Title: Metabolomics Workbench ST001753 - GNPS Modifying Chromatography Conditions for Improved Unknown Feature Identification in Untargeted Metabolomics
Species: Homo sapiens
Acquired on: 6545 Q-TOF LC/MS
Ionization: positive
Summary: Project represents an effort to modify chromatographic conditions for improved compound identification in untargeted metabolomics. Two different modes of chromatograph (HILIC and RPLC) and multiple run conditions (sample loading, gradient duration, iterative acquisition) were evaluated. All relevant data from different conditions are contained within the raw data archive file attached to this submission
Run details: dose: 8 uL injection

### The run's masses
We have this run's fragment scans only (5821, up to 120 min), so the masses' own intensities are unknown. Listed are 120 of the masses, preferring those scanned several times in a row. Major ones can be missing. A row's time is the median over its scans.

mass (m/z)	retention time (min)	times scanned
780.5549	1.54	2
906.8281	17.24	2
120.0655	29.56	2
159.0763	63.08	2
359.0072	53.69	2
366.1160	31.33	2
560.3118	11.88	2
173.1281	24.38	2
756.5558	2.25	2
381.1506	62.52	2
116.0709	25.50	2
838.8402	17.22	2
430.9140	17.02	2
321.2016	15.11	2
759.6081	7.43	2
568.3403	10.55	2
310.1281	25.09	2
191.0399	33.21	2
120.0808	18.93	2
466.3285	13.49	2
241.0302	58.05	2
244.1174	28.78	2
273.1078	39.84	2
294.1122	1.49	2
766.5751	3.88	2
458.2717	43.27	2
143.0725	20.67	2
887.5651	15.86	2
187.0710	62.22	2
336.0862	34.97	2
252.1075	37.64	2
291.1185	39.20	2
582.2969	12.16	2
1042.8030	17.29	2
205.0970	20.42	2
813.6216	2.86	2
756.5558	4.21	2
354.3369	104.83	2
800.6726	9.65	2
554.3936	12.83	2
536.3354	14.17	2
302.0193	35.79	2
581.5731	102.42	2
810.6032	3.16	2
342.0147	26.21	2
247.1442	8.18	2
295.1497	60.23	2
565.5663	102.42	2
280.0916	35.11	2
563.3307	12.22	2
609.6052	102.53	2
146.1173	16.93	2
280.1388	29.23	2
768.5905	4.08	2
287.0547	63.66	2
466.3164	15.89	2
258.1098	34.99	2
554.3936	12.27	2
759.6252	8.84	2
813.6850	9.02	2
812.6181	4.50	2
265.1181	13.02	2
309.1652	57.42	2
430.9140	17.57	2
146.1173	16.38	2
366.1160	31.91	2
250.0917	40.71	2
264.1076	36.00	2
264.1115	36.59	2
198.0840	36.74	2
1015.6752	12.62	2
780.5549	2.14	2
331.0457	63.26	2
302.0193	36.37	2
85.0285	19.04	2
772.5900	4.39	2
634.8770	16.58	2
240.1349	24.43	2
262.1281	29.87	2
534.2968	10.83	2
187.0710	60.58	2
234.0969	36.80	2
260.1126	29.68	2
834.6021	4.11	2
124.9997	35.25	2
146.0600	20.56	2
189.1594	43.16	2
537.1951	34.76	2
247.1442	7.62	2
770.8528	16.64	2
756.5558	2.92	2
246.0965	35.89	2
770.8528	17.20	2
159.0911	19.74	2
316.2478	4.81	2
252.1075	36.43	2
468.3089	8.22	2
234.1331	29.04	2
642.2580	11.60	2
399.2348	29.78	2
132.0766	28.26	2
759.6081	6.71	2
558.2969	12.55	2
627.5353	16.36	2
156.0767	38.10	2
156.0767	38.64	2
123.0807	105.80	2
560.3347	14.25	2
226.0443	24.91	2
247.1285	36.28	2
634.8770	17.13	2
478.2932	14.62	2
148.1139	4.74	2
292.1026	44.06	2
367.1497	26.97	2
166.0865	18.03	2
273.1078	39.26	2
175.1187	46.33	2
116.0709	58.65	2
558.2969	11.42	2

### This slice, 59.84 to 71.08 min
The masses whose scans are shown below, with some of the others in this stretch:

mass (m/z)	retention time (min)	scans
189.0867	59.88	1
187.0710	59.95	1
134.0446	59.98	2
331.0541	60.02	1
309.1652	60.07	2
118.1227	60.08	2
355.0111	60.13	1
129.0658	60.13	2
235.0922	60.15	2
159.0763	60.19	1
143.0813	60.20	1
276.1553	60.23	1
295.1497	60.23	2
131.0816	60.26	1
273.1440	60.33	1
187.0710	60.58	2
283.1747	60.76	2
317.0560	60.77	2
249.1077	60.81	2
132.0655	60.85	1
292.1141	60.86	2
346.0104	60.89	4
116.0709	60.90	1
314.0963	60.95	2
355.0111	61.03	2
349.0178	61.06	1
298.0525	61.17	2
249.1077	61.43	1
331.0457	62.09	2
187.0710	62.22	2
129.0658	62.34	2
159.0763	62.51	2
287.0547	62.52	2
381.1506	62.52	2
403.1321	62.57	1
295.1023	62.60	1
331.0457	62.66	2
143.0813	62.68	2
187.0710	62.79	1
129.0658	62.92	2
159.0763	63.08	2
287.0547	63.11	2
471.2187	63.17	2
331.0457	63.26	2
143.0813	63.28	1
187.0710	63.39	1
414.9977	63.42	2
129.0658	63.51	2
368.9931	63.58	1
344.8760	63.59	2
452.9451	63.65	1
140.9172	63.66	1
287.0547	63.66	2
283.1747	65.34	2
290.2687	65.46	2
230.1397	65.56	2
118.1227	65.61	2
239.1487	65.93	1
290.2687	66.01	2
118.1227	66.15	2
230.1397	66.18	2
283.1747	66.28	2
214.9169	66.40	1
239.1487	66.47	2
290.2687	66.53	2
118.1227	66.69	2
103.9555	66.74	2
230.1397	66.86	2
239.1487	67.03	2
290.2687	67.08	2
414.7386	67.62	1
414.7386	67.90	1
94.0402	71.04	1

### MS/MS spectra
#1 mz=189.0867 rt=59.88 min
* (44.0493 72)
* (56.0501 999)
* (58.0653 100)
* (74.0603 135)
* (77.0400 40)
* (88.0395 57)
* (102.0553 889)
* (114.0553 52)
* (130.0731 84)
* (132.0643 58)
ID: C7H13N2O4+; most likely C7H12N2O4 as [M+H]+. No structure assigned. Class: Carboxylic acids and derivatives.
Candidates for C7H12N2O4 [M+H]+, with the chance of each: 2-[3-(carboxymethyl)imidazolidin-1-yl]acetic acid, O=C(O)CN1CCN(CC(=O)O)C1 14% | other 86%
Fragment ions: 44.0493 = C2H6N+ | 56.0501 = C3H6N+ | 58.0653 = C3H8N+ | 74.0603 = C3H8NO+ | 88.0395 = C3H6NO2+ | 102.0553 = C4H8NO2+ | 114.0553 = C5H8NO2+

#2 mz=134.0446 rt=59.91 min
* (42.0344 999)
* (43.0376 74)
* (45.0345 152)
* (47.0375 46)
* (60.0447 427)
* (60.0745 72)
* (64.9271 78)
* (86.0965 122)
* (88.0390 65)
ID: [M+H]+ of C4H7NO4, probably Iminodiacetic acid, O=C(O)CNCC(=O)O.
Candidates for C4H7NO4 [M+H]+, with the chance of each: Iminodiacetic acid, O=C(O)CNCC(=O)O 74% | other 26%
Fragment ions: 42.0344 = C2H4N+ | 45.0345 = C2H5O+ | 60.0447 = C2H6NO+ | 88.0390 = C3H6NO2+

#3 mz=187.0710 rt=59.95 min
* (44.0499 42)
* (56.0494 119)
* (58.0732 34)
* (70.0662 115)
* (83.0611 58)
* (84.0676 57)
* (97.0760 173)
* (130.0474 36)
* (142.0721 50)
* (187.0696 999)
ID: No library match. Formula: undetermined. Fragments with one fitting formula: 97.0760 C5H9N2+, 83.0611 C4H7N2+, 56.0494 C3H6N+, 44.0499 C2H6N+.

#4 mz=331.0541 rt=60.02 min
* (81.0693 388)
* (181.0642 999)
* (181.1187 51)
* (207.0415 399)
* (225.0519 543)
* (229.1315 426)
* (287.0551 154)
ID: Ion formula C10H16KN2O8+; adduct and structure open. Another ion of the same compound would help confirm this.

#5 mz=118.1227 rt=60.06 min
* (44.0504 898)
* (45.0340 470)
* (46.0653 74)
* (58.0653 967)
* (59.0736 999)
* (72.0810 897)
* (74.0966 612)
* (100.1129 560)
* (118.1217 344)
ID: [M+H]+ of C6H15NO, probably N,N-Diethylethanolamine, CCN(CC)CCO.
Candidates for C6H15NO [M+H]+, with the chance of each: N,N-Diethylethanolamine, CCN(CC)CCO 80% | other 20%
Fragment ions: 44.0504 = C2H6N+ | 45.0340 = C2H5O+ | 46.0653 = C2H8N+ | 58.0653 = C3H8N+ | 72.0810 = C4H10N+ | 74.0966 = C4H12N+ | 100.1129 = C6H14N+ | 118.1217 = C6H16NO+ precursor

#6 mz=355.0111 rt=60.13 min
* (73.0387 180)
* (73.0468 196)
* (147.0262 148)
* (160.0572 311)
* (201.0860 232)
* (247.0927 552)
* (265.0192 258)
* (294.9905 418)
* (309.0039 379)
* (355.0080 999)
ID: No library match. Formula: undetermined. Precursor loses CH2O2 to 309.0039, C2H4O2 to 294.9905. Fragments with one fitting formula: 73.0387 C2H5N2O+.

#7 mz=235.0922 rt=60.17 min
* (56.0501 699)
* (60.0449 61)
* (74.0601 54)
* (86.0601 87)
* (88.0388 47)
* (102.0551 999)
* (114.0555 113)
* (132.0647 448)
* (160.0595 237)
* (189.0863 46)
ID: Tentatively Ethylenediaminetriacetic acid, O=C(O)CNCCN(CC(=O)O)CC(=O)O (C8H14N2O6, [M+H]+). Class: Carboxylic acids and derivatives.
Candidates for C8H14N2O6 [M+H]+, with the chance of each: Ethylenediaminetriacetic acid, O=C(O)CNCCN(CC(=O)O)CC(=O)O 70% | other 30%
Fragment ions: 56.0501 = C3H6N+ | 60.0449 = C2H6NO+ | 74.0601 = C3H8NO+ | 86.0601 = C4H8NO+ | 88.0388 = C3H6NO2+ | 102.0551 = C4H8NO2+ | 114.0555 = C5H8NO2+ | 132.0647 = C5H10NO3+ | 160.0595 = C6H10NO4+ | 189.0863 = C7H13N2O4+

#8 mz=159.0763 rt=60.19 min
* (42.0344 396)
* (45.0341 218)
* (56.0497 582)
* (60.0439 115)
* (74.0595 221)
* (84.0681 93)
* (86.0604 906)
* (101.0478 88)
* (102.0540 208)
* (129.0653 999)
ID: C6H11N2O3+; most likely C6H10N2O3 as [M+H]+. No structure assigned.
Fragment ions: 42.0344 = C2H4N+ | 45.0341 = C2H5O+ | 56.0497 = C3H6N+ | 60.0439 = C2H6NO+ | 74.0595 = C3H8NO+ | 86.0604 = C4H8NO+ | 102.0540 = C4H8NO2+ | 129.0653 = C5H9N2O2+

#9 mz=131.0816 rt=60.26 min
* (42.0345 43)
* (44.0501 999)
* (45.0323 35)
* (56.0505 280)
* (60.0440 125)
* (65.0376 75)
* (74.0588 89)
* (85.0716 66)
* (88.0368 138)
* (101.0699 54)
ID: Tentative composition C5H11N2O2+. Another ion of the same compound would help confirm this.
Fragment ions: 42.0345 = C2H4N+ | 44.0501 = C2H6N+ | 60.0440 = C2H6NO+ | 101.0699 = C4H9N2O+

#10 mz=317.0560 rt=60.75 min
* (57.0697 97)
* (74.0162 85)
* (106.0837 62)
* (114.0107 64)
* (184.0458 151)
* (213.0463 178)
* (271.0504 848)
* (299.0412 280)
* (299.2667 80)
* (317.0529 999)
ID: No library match. Formula: undetermined. Precursor loses CH2O2 to 271.0504. Fragments with one fitting formula: 57.0697 C4H9+.

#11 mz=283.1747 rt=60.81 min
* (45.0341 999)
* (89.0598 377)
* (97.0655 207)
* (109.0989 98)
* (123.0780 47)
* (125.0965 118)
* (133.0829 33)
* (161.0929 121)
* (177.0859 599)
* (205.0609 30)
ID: [M+H]+ of C12H26O7, probably Hexaethylene glycol, OCCOCCOCCOCCOCCOCCO. A better scan would help confirm this.
Candidates for C12H26O7 [M+H]+, with the chance of each: Hexaethylene glycol, OCCOCCOCCOCCOCCOCCO 79% | other 21%
Fragment ions: 45.0341 = C2H5O+ | 89.0598 = C4H9O2+ (*CCOCCO) | 97.0655 = C6H9O+ | 125.0965 = C8H13O+

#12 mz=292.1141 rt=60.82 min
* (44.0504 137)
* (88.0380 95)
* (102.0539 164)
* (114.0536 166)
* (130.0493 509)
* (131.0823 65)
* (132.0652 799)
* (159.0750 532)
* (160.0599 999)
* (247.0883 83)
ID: Tentatively NC(=O)CN(CCN(CC(=O)O)CC(=O)O)CC(=O)O (C10H17N3O7, [M+H]+). Class: Carboxylic acids and derivatives.
Candidates for C10H17N3O7 [M+H]+, with the chance of each: NC(=O)CN(CCN(CC(=O)O)CC(=O)O)CC(=O)O 66% | other 34%
Fragment ions: 44.0504 = C2H6N+ | 102.0539 = C4H8NO2+ | 130.0493 = C5H8NO3+ | 131.0823 = C5H11N2O2+ | 132.0652 = C5H10NO3+ | 160.0599 = C6H10NO4+

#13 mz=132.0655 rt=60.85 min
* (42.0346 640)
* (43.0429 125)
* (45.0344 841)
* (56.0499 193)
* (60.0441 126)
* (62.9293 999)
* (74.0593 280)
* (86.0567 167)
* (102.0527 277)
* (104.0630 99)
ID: C5H10NO3+; most likely C5H9NO3 as [M+H]+. No structure assigned. A better scan would help confirm this.
Candidates for C5H9NO3 [M+H]+, with the chance of each: 3-(2-hydroxyethyl)-1,3-oxazolidin-5-one, O=C1CN(CCO)CO1 9% | 2-(1,3-oxazolidin-3-yl)acetic acid, O=C(O)CN1CCOC1 8% | other 83%
Fragment ions: 42.0346 = C2H4N+ | 45.0344 = C2H5O+ | 56.0499 = C3H6N+ | 60.0441 = C2H6NO+ | 74.0593 = C3H8NO+

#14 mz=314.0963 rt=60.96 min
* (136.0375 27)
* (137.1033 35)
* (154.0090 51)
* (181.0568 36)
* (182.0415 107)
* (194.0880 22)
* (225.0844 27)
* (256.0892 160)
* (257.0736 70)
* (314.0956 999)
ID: Tentatively NC(=O)CN(CCN(CC(=O)O)CC(=O)O)CC(=O)O (C10H17N3O7, [M+Na]+). Class: Carboxylic acids and derivatives.
Candidates for C10H17N3O7 [M+Na]+, with the chance of each: NC(=O)CN(CCN(CC(=O)O)CC(=O)O)CC(=O)O 65% | O=NCCN(CCN(CC(=O)O)CC(=O)O)CC(=O)O (in silico) 3% | other 32%
Fragment ions: 136.0375 = C5H7NNaO2+ | 225.0844 = C8H14N2NaO4+ | 256.0892 = C8H15N3NaO5+ | 257.0736 = C8H14N2NaO6+ | 314.0956 = C10H17N3NaO7+ precursor

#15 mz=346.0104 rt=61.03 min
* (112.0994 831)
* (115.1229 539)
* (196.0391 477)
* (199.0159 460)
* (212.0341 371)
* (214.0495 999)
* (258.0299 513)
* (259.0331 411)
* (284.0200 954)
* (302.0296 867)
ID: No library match. Formula: undetermined. Fragments with one fitting formula: 115.1229 C6H15N2+.

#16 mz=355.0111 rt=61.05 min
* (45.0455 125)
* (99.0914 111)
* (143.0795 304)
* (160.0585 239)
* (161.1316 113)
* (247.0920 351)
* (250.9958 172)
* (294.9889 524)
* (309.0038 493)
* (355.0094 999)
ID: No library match. Formula: undetermined. Precursor loses CH2O2 to 309.0038, C2H4O2 to 294.9889. Fragments with one fitting formula: 99.0914 C5H11N2+.

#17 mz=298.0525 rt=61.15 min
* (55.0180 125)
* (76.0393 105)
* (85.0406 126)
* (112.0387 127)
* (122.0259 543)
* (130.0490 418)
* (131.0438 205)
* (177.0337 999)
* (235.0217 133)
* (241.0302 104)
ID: Likely Cystinylglycine, NC(CSSCC(N)C(=O)NCC(=O)O)C(=O)O or a close isomer (C8H15N3O5S2, [M+H]+). Class: Carboxylic acids and derivatives.
Fragment ions: 55.0180 = C3H3O+ | 76.0393 = C2H6NO2+ | 85.0406 = C3H5N2O+ | 112.0387 = C5H6NO2+ | 122.0259 = C3H8NO2S+ | 130.0490 = C5H8NO3+ | 177.0337 = C5H9N2O3S+ | 235.0217 = C7H11N2O3S2+ | 241.0302 = C6H13N2O4S2+

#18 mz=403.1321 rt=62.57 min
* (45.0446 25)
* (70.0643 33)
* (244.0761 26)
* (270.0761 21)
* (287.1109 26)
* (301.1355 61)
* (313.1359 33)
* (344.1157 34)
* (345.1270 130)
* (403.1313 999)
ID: EGTA, O=C(O)CN(CCOCCOCCN(CC(=O)O)CC(=O)O)CC(=O)O; C14H24N2O10, [M+Na]+. No standard was run. Class: Carboxylic acids and derivatives.
Candidates for C14H24N2O10 [M+Na]+, with the chance of each: EGTA, O=C(O)CN(CCOCCOCCN(CC(=O)O)CC(=O)O)CC(=O)O 95% | other 5%
Fragment ions: 70.0643 = C4H8N+ | 301.1355 = C11H22N2NaO6+ | 313.1359 = C12H22N2NaO6+ | 403.1313 = C14H24N2NaO10+ precursor

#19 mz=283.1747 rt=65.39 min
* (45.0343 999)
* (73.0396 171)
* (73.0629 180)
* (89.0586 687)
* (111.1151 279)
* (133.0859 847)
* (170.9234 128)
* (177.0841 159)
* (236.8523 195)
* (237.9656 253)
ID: C12H27O7+; most likely C12H26O7 as [M+H]+. No structure assigned. A better scan would help confirm this.
Candidates for C12H26O7 [M+H]+, with the chance of each: Hexaethylene glycol, OCCOCCOCCOCCOCCOCCO 31% | other 69%
Fragment ions: 45.0343 = C2H5O+ | 89.0586 = C4H9O2+ | 133.0859 = C6H13O3+

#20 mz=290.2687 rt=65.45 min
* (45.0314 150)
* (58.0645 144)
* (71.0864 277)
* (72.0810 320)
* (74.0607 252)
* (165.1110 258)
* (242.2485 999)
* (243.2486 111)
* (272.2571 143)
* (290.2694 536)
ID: C16H36NO3+; most likely C16H35NO3 as [M+H]+. No structure assigned.
Fragment ions: 58.0645 = C3H8N+ | 71.0864 = C5H11+ | 72.0810 = C4H10N+ | 74.0607 = C3H8NO+ | 242.2485 = C15H32NO+ | 272.2571 = C16H34NO2+ | 290.2694 = C16H36NO3+ precursor

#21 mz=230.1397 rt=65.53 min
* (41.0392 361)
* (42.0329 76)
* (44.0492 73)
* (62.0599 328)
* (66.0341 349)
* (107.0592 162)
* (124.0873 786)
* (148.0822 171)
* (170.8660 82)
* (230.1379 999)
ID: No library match. Candidate ion formulas, none certain: C11H20NO4+ 0.57. If C11H20NO4+: fragment formulas: 66.0341 C4H4N+, 62.0599 C2H8NO+, 44.0492 C2H6N+, 42.0329 C2H4N+, 41.0392 C3H5+.

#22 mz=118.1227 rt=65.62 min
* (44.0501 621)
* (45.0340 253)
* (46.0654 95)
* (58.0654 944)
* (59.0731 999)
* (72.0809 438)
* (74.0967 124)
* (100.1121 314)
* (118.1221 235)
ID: [M+H]+ of C6H15NO, probably N,N-Diethylethanolamine, CCN(CC)CCO. Class: Organonitrogen compounds.
Candidates for C6H15NO [M+H]+, with the chance of each: N,N-Diethylethanolamine, CCN(CC)CCO 80% | other 20%
Fragment ions: 44.0501 = C2H6N+ | 45.0340 = C2H5O+ | 46.0654 = C2H8N+ | 58.0654 = C3H8N+ | 72.0809 = C4H10N+ | 74.0967 = C4H12N+ | 100.1121 = C6H14N+ | 118.1221 = C6H16NO+ precursor

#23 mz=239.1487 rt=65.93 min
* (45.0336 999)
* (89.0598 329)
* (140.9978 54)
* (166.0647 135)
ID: Tentatively pentaethylene glycol, OCCOCCOCCOCCOCCO (C10H22O6, [M+H]+). A better scan would help confirm this.
Candidates for C10H22O6 [M+H]+, with the chance of each: pentaethylene glycol, OCCOCCOCCOCCOCCO 61% | other 39%
Fragment ions: 45.0336 = C2H5O+ | 89.0598 = C4H9O2+

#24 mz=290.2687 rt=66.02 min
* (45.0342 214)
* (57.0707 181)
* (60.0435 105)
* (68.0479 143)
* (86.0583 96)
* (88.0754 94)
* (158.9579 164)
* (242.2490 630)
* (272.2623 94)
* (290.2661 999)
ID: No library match. Candidate ion formulas, none certain: C16H36NO3+ 0.58. If C16H36NO3+: assigned product ions: 242.2490 C15H32NO+, 88.0754 C4H10NO+, 60.0435 C2H6NO+, 57.0707 C4H9+, 45.0342 C2H5O+.

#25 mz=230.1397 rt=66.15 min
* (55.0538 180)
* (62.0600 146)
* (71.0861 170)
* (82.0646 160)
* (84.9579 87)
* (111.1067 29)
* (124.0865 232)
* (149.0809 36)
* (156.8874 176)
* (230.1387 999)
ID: Tentative composition C12H16N5+. A better scan would help confirm this.
Fragment ions: 55.0538 = C4H7+ | 71.0861 = C5H11+ | 82.0646 = C5H8N+ | 124.0865 = C6H10N3+ | 149.0809 = C7H9N4+ | 230.1387 = C12H16N5+ precursor

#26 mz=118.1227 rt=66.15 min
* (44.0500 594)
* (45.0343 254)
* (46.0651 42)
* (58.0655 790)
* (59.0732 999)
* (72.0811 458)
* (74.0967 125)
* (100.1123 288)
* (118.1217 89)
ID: [M+H]+ of C6H15NO, probably N,N-Diethylethanolamine, CCN(CC)CCO. Class: Organonitrogen compounds.
Candidates for C6H15NO [M+H]+, with the chance of each: N,N-Diethylethanolamine, CCN(CC)CCO 80% | other 20%
Fragment ions: 44.0500 = C2H6N+ | 45.0343 = C2H5O+ | 46.0651 = C2H8N+ | 58.0655 = C3H8N+ | 72.0811 = C4H10N+ | 74.0967 = C4H12N+ | 100.1123 = C6H14N+ | 118.1217 = C6H16NO+ precursor

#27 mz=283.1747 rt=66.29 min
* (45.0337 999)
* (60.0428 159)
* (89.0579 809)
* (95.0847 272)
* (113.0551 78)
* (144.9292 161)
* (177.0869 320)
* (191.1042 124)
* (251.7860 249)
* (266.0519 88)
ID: Tentative composition C12H27O7+. The call may need more than this one scan. Much of the strong signal is not assigned to this ion.

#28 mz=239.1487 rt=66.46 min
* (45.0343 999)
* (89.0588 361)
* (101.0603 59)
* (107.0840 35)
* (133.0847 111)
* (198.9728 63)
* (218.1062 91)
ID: Likely pentaethylene glycol, OCCOCCOCCOCCOCCO or a close isomer (C10H22O6, [M+H]+). Class: Organooxygen compounds.
Candidates for C10H22O6 [M+H]+, with the chance of each: pentaethylene glycol, OCCOCCOCCOCCOCCO 33% | other 67%
Fragment ions: 45.0343 = C2H5O+ | 89.0588 = C4H9O2+ | 101.0603 = C5H9O2+ | 133.0847 = C6H13O3+

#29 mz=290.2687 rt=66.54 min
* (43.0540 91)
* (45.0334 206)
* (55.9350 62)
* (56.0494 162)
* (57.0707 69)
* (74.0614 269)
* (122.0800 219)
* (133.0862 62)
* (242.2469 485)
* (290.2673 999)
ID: [M+H]+ of C16H35NO3; a weak lead is N,N-bis(2-hydroxyethyl)dodecan-1-amine oxide, CCCCCCCCCCCC[N+]([O-])(CCO)CCO or something close to it. Class: Organonitrogen compounds.
Candidates for C16H35NO3 [M+H]+, with the chance of each: N,N-bis(2-hydroxyethyl)dodecan-1-amine oxide, CCCCCCCCCCCC[N+]([O-])(CCO)CCO 38% | other 62%
Fragment ions: 43.0540 = C3H7+ | 45.0334 = C2H5O+ | 56.0494 = C3H6N+ | 57.0707 = C4H9+ | 122.0800 = C4H12NO3+ | 242.2469 = C15H32NO+ | 290.2673 = C16H36NO3+ precursor

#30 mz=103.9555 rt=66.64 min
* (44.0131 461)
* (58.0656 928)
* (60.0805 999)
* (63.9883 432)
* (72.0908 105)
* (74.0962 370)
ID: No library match. Formula: undetermined.

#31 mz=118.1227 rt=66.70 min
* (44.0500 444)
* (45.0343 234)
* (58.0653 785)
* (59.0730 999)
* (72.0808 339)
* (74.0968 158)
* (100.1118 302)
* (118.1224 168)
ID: [M+H]+ of C6H15NO, probably N,N-Diethylethanolamine, CCN(CC)CCO.
Candidates for C6H15NO [M+H]+, with the chance of each: N,N-Diethylethanolamine, CCN(CC)CCO 80% | other 20%
Fragment ions: 44.0500 = C2H6N+ | 45.0343 = C2H5O+ | 58.0653 = C3H8N+ | 72.0808 = C4H10N+ | 74.0968 = C4H12N+ | 100.1118 = C6H14N+ | 118.1224 = C6H16NO+ precursor

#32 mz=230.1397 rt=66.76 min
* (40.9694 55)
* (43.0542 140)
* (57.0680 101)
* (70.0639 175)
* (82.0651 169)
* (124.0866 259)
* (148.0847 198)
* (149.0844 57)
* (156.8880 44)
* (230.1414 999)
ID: Ion formula C12H16N5+; adduct and structure open. A better scan would help confirm this.

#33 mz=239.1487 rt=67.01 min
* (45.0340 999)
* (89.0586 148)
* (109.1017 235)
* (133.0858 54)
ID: [M+H]+ of C10H22O6, probably pentaethylene glycol, OCCOCCOCCOCCOCCO. Class: Organooxygen compounds.
Candidates for C10H22O6 [M+H]+, with the chance of each: pentaethylene glycol, OCCOCCOCCOCCOCCO 81% | other 19%
Fragment ions: 45.0340 = C2H5O+ | 89.0586 = C4H9O2+ (*CCOCCO) | 109.1017 = C8H13+ | 133.0858 = C6H13O3+ (*CCOCCOCCO)

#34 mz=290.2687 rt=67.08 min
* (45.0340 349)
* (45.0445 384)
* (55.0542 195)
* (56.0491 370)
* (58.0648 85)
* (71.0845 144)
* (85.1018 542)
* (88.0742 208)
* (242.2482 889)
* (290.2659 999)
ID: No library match. Formula: undetermined. Fragments with one fitting formula: 85.1018 C6H13+, 71.0845 C5H11+, 58.0648 C3H8N+, 56.0491 C3H6N+, 55.0542 C4H7+, 45.0340 C2H5O+.

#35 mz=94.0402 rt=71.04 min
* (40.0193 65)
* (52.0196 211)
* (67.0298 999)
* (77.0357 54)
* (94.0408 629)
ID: Tentative composition C4H4N3+. The call may need more than this one scan.
Candidates for C4H3N3 [M+H]+, with the chance of each: 1H-imidazole-5-carbonitrile, N#Cc1cnc[nH]1 6% | 2-(aminomethylidene)propanedinitrile, N#CC(C#N)=CN 5% | other 89%
Fragment ions: 67.0298 = C3H3N2+ | 94.0408 = C4H4N3+ precursor

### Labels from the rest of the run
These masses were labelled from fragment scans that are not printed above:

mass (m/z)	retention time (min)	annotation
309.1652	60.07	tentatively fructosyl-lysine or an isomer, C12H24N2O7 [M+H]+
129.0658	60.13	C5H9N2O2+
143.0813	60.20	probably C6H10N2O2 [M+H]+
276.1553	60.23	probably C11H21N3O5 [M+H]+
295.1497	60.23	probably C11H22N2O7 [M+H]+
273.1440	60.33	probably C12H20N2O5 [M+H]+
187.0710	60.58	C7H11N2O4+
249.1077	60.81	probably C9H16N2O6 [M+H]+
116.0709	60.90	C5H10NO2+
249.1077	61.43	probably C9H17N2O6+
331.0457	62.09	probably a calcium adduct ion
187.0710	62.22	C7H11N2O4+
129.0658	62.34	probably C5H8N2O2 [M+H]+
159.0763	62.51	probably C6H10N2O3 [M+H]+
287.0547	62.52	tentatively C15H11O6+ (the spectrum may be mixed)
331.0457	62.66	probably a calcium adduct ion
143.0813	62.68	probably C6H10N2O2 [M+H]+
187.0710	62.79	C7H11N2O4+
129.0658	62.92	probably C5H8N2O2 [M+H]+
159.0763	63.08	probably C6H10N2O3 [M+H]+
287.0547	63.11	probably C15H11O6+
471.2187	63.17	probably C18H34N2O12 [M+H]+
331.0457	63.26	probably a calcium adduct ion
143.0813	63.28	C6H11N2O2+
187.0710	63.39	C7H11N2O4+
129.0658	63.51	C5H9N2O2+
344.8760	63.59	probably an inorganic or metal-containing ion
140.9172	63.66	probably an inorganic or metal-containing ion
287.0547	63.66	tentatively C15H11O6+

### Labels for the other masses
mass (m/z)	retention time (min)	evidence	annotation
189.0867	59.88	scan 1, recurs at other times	probably C7H12N2O4 [M+H]+ (perhaps background, or a peak's tail)
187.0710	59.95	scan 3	unlabelled
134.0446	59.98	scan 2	likely Iminodiacetic acid, C4H7NO4 [M+H]+
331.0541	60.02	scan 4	probably C10H16KN2O8+
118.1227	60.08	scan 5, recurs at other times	likely N,N-Diethylethanolamine, C6H15NO [M+H]+, usually a lab contaminant (perhaps background, or a peak's tail)
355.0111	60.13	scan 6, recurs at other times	unlabelled (perhaps background, or a peak's tail)
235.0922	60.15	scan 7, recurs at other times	tentatively Ethylenediaminetriacetic acid, C8H14N2O6 [M+H]+ (perhaps background, or a peak's tail)
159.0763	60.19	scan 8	probably C6H10N2O3 [M+H]+
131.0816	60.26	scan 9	tentatively C5H11N2O2+
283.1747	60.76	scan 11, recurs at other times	likely Hexaethylene glycol, C12H26O7 [M+H]+, usually a lab contaminant (perhaps background, or a peak's tail)
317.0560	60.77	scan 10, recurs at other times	unlabelled (perhaps background, or a peak's tail)
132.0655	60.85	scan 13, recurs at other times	probably C5H9NO3 [M+H]+ (perhaps background, or a peak's tail)
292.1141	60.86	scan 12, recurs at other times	tentatively NC(=O)CN(CCN(CC(=O)O)CC(=O)O)CC(=O)O, C10H17N3O7 [M+H]+, usually a lab contaminant (perhaps background, or a peak's tail)
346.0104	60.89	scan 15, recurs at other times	unlabelled (perhaps background, or a peak's tail)
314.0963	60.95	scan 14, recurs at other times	tentatively NC(=O)CN(CCN(CC(=O)O)CC(=O)O)CC(=O)O, C10H17N3O7 [M+Na]+, usually a lab contaminant (perhaps background, or a peak's tail)
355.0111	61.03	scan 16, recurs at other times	unlabelled (perhaps background, or a peak's tail)
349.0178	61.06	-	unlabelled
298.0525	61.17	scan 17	likely Cystinylglycine or an isomer, C8H15N3O5S2 [M+H]+
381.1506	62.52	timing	probably [M+H]+ of the molecule that gives 403.1321 (EGTA), usually a lab contaminant
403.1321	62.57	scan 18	EGTA, C14H24N2O10 [M+Na]+, usually a lab contaminant
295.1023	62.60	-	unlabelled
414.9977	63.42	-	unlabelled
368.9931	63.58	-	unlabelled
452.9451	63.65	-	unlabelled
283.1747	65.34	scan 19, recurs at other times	probably C12H26O7 [M+H]+ (perhaps background, or a peak's tail)
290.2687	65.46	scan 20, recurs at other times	probably C16H35NO3 [M+H]+ (perhaps background, or a peak's tail)
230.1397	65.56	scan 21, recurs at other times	unlabelled (perhaps background, or a peak's tail)
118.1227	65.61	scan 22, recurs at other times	likely N,N-Diethylethanolamine, C6H15NO [M+H]+, usually a lab contaminant (perhaps background, or a peak's tail)
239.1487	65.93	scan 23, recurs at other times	tentatively pentaethylene glycol, C10H22O6 [M+H]+, usually a lab contaminant (perhaps background, or a peak's tail)
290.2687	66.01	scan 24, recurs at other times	unlabelled (perhaps background, or a peak's tail)
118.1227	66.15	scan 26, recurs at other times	likely N,N-Diethylethanolamine, C6H15NO [M+H]+, usually a lab contaminant (perhaps background, or a peak's tail)
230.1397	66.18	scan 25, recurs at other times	tentatively C12H16N5+ (perhaps background, or a peak's tail)
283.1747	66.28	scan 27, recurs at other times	tentatively C12H27O7+ (the spectrum may be mixed) (perhaps background, or a peak's tail)
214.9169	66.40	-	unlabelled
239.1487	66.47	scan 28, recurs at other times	likely pentaethylene glycol or an isomer, C10H22O6 [M+H]+, usually a lab contaminant (perhaps background, or a peak's tail)
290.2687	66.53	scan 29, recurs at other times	tentatively N,N-bis(2-hydroxyethyl)dodecan-1-amine oxide or an isomer, C16H35NO3 [M+H]+, usually a lab contaminant (perhaps background, or a peak's tail)
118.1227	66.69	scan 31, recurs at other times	likely N,N-Diethylethanolamine, C6H15NO [M+H]+, usually a lab contaminant (perhaps background, or a peak's tail)
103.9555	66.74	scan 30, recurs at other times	unlabelled (perhaps background, or a peak's tail)
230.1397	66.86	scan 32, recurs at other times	probably C12H16N5+ (perhaps background, or a peak's tail)
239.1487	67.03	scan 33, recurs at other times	likely pentaethylene glycol, C10H22O6 [M+H]+, usually a lab contaminant (perhaps background, or a peak's tail)
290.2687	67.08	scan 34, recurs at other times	unlabelled (perhaps background, or a peak's tail)
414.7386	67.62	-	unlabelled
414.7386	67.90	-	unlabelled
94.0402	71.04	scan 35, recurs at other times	tentatively C4H4N3+ (perhaps background, or a peak's tail)

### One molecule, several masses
- At 62.57 min, 2 masses probably come from one molecule, EGTA (C14H24N2O10), usually a lab contaminant: 403.1321 [M+Na]+ and 381.1506 [M+H]+.